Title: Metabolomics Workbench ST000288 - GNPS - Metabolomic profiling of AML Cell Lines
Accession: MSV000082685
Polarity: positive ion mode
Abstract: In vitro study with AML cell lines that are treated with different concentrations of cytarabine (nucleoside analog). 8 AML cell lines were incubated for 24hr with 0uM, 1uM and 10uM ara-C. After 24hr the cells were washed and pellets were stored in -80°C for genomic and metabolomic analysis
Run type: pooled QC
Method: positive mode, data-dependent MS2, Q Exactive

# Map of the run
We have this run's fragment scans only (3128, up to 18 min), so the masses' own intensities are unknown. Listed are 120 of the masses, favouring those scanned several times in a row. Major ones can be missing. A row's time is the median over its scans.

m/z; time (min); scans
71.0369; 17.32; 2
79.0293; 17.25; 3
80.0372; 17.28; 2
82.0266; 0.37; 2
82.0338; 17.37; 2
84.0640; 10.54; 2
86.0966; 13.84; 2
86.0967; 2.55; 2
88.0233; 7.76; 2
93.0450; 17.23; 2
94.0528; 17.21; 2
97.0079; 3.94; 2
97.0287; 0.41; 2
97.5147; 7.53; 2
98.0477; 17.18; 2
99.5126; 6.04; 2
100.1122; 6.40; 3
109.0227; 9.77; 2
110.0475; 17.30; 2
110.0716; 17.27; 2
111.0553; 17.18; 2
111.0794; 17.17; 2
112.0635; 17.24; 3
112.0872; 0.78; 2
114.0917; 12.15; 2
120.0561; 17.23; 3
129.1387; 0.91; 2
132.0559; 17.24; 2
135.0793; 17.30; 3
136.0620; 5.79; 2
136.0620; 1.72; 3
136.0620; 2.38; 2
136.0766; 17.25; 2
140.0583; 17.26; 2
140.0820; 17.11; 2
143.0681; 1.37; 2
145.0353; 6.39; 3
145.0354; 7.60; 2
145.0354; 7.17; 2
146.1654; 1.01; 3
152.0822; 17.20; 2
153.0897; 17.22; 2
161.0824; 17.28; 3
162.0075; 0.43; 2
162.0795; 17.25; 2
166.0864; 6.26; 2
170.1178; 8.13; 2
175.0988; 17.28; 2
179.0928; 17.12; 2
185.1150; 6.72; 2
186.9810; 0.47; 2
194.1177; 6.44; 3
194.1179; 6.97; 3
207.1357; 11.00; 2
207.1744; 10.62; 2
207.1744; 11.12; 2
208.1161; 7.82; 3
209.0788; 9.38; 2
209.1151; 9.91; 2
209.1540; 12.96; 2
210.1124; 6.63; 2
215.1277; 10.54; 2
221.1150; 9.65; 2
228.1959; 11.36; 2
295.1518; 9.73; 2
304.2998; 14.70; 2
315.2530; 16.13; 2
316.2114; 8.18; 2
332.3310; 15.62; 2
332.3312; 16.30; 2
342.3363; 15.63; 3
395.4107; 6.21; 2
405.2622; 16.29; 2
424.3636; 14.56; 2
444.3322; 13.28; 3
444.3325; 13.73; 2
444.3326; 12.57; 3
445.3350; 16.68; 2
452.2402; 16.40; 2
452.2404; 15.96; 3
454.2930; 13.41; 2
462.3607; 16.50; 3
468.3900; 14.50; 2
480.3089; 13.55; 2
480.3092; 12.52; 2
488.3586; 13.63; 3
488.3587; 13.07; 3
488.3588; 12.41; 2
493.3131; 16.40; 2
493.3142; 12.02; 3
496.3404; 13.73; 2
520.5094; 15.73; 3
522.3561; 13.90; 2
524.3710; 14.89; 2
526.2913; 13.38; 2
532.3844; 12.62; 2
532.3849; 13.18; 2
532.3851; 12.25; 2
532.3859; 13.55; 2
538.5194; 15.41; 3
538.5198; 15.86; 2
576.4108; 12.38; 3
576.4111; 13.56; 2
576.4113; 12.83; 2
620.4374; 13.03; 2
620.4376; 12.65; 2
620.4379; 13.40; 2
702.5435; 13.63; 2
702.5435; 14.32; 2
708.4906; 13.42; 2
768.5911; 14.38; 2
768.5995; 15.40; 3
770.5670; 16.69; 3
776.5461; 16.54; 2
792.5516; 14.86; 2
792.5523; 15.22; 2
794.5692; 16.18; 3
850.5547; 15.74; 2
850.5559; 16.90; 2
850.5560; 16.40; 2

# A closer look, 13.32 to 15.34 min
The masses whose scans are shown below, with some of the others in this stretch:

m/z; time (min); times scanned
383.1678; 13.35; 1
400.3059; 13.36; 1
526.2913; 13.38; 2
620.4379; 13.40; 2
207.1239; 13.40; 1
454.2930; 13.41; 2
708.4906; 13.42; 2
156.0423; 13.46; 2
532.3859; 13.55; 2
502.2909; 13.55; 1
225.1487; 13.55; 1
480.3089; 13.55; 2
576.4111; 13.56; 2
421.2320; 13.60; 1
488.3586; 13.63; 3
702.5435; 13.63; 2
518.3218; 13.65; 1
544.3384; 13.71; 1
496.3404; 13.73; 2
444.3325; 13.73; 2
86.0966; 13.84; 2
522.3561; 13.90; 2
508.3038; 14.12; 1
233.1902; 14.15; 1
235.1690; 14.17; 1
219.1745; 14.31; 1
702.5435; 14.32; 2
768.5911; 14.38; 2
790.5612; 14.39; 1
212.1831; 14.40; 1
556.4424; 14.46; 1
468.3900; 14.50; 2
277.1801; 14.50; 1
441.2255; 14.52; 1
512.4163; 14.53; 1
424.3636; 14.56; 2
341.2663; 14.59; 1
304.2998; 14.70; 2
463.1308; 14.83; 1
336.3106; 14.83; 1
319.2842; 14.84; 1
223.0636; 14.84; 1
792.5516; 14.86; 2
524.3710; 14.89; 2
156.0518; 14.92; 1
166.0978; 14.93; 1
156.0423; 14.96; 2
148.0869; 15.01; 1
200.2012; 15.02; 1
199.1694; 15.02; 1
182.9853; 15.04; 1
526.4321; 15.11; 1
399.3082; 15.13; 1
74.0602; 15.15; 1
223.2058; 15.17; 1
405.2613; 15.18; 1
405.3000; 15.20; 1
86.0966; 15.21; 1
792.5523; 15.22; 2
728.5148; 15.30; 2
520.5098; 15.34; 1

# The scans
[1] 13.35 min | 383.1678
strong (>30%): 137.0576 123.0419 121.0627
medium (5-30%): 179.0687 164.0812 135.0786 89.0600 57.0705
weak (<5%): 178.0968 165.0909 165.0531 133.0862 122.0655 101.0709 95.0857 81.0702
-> Tentative formulas, best first: C17H28NaO8+ 0.32. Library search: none.

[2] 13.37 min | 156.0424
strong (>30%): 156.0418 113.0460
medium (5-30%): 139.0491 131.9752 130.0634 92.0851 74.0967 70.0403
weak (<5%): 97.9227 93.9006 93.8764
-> Formula: undetermined. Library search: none.

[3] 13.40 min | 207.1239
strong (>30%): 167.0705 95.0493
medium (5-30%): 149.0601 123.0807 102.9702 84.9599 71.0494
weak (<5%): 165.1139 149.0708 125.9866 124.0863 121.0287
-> Tentative composition C10H15N4O+. Another ion of the same compound would help confirm this. Much of the strong signal is not assigned to this ion.

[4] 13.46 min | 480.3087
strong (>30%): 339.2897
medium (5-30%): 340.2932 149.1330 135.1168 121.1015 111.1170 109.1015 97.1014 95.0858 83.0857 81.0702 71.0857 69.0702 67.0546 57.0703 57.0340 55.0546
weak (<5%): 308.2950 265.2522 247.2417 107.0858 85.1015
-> LPE 18:1, C23H46NO7P, [M+H]+; lysophosphatidylethanolamine by its class-specific fragments.

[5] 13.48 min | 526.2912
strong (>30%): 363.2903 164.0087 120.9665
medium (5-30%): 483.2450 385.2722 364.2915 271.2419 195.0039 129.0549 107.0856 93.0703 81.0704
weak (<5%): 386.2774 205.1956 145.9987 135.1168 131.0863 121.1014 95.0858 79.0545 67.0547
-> Neutral losses: C2H8NO4P to 385.2722. Ion formula C25H46NNaO7P+; adduct and structure open. Confidence 0.97. Class: Glycerophospholipids.

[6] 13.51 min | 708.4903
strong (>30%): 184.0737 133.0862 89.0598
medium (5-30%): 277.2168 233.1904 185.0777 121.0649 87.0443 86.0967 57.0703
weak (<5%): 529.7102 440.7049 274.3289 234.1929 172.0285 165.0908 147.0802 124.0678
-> Formula: undetermined. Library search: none.

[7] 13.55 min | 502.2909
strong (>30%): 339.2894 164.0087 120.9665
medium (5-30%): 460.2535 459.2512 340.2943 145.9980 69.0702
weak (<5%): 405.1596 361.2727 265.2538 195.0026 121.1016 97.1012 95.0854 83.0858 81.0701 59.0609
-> Appears at about the same time as scan 4, and together they fit one molecule, C23H46NO7P, as [M+H]+ there and [M+Na]+ here. So this ion is probably C23H46NNaO7P+.

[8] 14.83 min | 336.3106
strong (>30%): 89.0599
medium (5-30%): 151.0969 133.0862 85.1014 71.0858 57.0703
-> [M+NH4]+ of C18H38O4; probably Triethylene Glycol Monododecyl Ether, CCCCCCCCCCCCOCCOCCOCCO or a near isomer. Confidence 0.78. Class: Organooxygen compounds.

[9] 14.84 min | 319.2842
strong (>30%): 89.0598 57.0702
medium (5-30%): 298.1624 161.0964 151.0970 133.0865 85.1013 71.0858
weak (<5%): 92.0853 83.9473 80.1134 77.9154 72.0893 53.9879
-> Appears at about the same time as scan 8, and the two masses fit one molecule, C18H38O4, as [M+NH4]+ there and [M+H]+ here. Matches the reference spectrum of Triethylene Glycol Monododecyl Ether. Formula C18H38O4, ion [M+H]+, structure CCCCCCCCCCCCOCCOCCOCCO. Chain isomers are possible.

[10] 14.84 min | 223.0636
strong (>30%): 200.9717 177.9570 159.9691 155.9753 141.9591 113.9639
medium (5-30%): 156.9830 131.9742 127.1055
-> Likely inorganic or metal-containing ion. Confidence 0.80.

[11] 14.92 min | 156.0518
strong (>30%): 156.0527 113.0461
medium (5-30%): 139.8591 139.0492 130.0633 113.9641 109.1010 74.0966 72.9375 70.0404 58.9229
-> Neutral losses: HNCO to 113.0461. Tentative composition C4H6N5O2+. The call may need more than this one scan. Confidence 0.82.
Candidates for C4H5N5O2 [M+H]+, with the chance of each: 2,4-diamino-5-nitroso-1H-pyrimidin-6-one, Nc1nc(N)c(N=O)c(=O)[nH]1, p=0.24; O=C1NC(=O)N2NC=NC2N1, p=0.07; something else, p=0.69

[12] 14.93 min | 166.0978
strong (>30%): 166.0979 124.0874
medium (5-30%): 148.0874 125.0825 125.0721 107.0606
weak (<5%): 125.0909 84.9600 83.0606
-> Neutral losses: H2O to 148.0874, C2H2O to 124.0874. Likely formula C8H11N3O ([M+H]+, ion C8H12N3O+). Confidence 0.89.
Candidates for C8H11N3O [M+H]+, with the chance of each: N-(2,5-dimethylpyrimidin-4-yl)acetamide, CC(=O)Nc1nc(C)ncc1C (in silico), p=0.09; CC(=O)Nc1cnc(C)nc1C (in silico), p=0.04; CC(=O)Nc1nc(C)cnc1C (in silico), p=0.04; something else, p=0.83

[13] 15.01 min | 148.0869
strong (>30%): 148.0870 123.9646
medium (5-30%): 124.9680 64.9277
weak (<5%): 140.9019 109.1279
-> Likely inorganic or metal-containing ion. Confidence 0.80.

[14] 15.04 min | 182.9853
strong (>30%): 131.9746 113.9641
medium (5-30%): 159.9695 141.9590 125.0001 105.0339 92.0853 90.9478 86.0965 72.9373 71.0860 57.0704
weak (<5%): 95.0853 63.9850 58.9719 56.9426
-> Likely inorganic or metal-containing ion. Confidence 0.80.

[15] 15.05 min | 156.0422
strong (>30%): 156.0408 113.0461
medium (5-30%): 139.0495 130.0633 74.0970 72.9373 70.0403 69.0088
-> Formula: undetermined. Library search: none.

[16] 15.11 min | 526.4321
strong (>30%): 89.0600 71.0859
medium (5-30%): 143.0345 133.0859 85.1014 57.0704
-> Tentatively CCCCCCCCCCCCCOCCOCCOCCOCCOCCOCCOCCO or a related isomer (C27H56O8, [M+NH4]+). Confidence 0.69.

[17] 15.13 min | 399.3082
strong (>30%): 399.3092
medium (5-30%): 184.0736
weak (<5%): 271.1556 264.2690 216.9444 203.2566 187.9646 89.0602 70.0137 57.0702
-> Formula: undetermined. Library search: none.

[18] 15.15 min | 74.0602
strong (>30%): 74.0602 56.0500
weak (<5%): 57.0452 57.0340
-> Neutral losses: H2O to 56.0500. Likely formula C3H7NO ([M+H]+, ion C3H8NO+). Confidence 0.90.
Candidates for C3H7NO [M+H]+, with the chance of each: Aminoacetone, CC(=O)CN, p=0.32; something else, p=0.68

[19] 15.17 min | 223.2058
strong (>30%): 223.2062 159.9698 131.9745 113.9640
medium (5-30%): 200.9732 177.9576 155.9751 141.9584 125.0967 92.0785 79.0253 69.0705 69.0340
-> Tentative composition C15H27O+. Much of the strong signal is not assigned to this ion.

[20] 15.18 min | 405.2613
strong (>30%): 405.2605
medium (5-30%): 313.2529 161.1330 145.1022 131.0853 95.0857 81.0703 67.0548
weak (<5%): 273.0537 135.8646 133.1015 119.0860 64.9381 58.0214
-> Likely formula C22H38O5 ([M+Na]+, ion C22H38NaO5+). Confidence 0.71.
Candidates for C22H38O5 [M+Na]+, with the chance of each: Unoprostone, CCCCCCCC(=O)CCC1C(O)CC(O)C1CC=CCCCC(=O)O, p=0.07; 15(R)-15-methyl Prostaglandin F2-alpha methyl ester, CCCCCC(C)(O)C=CC1C(O)CC(O)C1CC=CCCCC(=O)OC, p=0.03; something else, p=0.90

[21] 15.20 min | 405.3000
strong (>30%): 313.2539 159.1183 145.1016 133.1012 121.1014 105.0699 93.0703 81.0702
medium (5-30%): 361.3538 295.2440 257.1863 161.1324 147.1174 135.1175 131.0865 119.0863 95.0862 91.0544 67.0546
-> Likely formula C25H40O4 ([M+H]+, ion C25H41O4+). Confidence 0.86.

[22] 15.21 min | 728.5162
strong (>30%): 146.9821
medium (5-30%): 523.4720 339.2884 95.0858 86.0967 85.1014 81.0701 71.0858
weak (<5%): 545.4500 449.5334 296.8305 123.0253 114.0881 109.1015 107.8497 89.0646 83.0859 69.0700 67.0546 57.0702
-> Likely formula C38H76NO8P ([M+Na]+, ion C38H76NNaO8P+). Confidence 0.89.

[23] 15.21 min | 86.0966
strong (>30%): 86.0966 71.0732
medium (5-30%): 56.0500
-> Tentative composition C5H12N+. May be an in-source fragment. Confidence 0.84.

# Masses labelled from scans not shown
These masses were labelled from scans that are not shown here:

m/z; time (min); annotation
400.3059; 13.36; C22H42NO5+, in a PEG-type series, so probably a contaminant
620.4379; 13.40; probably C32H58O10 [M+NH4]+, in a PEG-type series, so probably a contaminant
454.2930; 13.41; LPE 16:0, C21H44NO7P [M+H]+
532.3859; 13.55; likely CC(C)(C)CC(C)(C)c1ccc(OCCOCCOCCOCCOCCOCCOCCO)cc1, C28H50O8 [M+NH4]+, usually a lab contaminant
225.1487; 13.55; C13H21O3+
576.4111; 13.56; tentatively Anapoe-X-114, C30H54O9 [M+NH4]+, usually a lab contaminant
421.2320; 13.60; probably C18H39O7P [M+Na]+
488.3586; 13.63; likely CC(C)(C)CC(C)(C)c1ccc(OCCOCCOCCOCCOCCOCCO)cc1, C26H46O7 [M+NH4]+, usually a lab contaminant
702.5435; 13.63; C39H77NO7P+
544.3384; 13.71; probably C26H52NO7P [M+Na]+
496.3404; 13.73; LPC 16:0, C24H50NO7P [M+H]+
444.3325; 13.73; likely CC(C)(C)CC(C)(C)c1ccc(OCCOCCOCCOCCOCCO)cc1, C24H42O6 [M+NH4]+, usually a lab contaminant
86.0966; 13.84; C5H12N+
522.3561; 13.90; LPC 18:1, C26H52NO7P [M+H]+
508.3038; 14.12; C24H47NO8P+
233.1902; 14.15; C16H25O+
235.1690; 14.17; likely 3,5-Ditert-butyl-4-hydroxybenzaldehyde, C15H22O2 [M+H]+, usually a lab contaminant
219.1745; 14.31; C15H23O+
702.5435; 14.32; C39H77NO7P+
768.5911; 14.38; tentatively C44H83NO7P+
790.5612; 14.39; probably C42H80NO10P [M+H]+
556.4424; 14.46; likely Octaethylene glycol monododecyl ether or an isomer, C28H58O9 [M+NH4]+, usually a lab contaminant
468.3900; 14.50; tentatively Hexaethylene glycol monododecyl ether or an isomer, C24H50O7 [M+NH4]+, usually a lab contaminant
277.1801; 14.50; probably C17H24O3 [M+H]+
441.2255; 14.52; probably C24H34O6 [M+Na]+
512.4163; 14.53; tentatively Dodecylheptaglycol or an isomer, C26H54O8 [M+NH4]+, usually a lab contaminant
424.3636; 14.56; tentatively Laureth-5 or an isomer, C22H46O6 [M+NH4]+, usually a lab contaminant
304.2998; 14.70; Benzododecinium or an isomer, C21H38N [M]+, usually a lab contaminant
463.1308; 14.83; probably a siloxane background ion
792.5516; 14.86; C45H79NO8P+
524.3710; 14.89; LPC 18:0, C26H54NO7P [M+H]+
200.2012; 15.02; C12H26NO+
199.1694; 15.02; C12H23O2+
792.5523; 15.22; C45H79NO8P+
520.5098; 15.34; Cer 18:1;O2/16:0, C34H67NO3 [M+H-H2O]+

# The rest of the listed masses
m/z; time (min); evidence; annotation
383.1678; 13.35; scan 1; unknown
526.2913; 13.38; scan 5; C25H46NNaO7P+
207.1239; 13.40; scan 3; tentatively C10H15N4O+ (the spectrum may be mixed)
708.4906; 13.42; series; probably an ethoxylated polymer, one of a series with steps of C2H4O
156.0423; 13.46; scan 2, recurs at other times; unknown (perhaps background, or a peak's tail)
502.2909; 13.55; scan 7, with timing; probably [M+Na]+ of the molecule that gives 480.3089 (LPE 18:1)
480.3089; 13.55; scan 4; LPE 18:1, C23H46NO7P [M+H]+
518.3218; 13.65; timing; probably [M+Na]+ of the molecule that gives 496.3404 (LPC 16:0)
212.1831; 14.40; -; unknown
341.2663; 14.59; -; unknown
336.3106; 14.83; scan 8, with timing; probably [M+NH4]+ of the molecule that gives 319.2842 (putatively Triethylene Glycol Monododecyl Ether or an isomer), usually a lab contaminant
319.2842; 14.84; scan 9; putatively Triethylene Glycol Monododecyl Ether or an isomer, C18H38O4 [M+H]+, usually a lab contaminant
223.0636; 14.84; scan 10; probably an inorganic or metal-containing ion
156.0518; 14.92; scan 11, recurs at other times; tentatively C4H6N5O2+ (perhaps background, or a peak's tail)
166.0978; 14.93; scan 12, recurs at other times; probably C8H11N3O [M+H]+ (perhaps background, or a peak's tail)
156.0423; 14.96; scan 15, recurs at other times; unknown (perhaps background, or a peak's tail)
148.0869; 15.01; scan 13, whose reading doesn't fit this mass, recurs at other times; unknown (perhaps background, or a peak's tail)
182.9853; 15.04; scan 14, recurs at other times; probably an inorganic or metal-containing ion (perhaps background, or a peak's tail)
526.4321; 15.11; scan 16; tentatively CCCCCCCCCCCCCOCCOCCOCCOCCOCCOCCOCCO or an isomer, C27H56O8 [M+NH4]+, usually a lab contaminant
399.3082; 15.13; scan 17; unknown
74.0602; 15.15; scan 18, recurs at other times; probably C3H7NO [M+H]+ (perhaps background, or a peak's tail)
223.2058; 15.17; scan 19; tentatively C15H27O+ (the spectrum may be mixed)
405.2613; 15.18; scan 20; probably C22H38O5 [M+Na]+
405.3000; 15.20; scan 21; probably C25H40O4 [M+H]+
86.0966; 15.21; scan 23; tentatively C5H12N+
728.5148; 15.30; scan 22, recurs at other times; probably C38H76NO8P [M+Na]+ (perhaps background, or a peak's tail)

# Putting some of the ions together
- At 13.55 min, 2 masses probably come from one molecule, LPE 18:1 (C23H46NO7P): 480.3089 [M+H]+ and 502.2909 [M+Na]+.
- At 13.73 min, 2 masses probably come from one molecule, LPC 16:0 (C24H50NO7P): 496.3404 [M+H]+ and 518.3218 [M+Na]+.
- At 14.84 min, 2 masses probably come from one molecule, putatively Triethylene Glycol Monododecyl Ether or an isomer (C18H38O4), usually a lab contaminant: 319.2842 [M+H]+ and 336.3106 [M+NH4]+.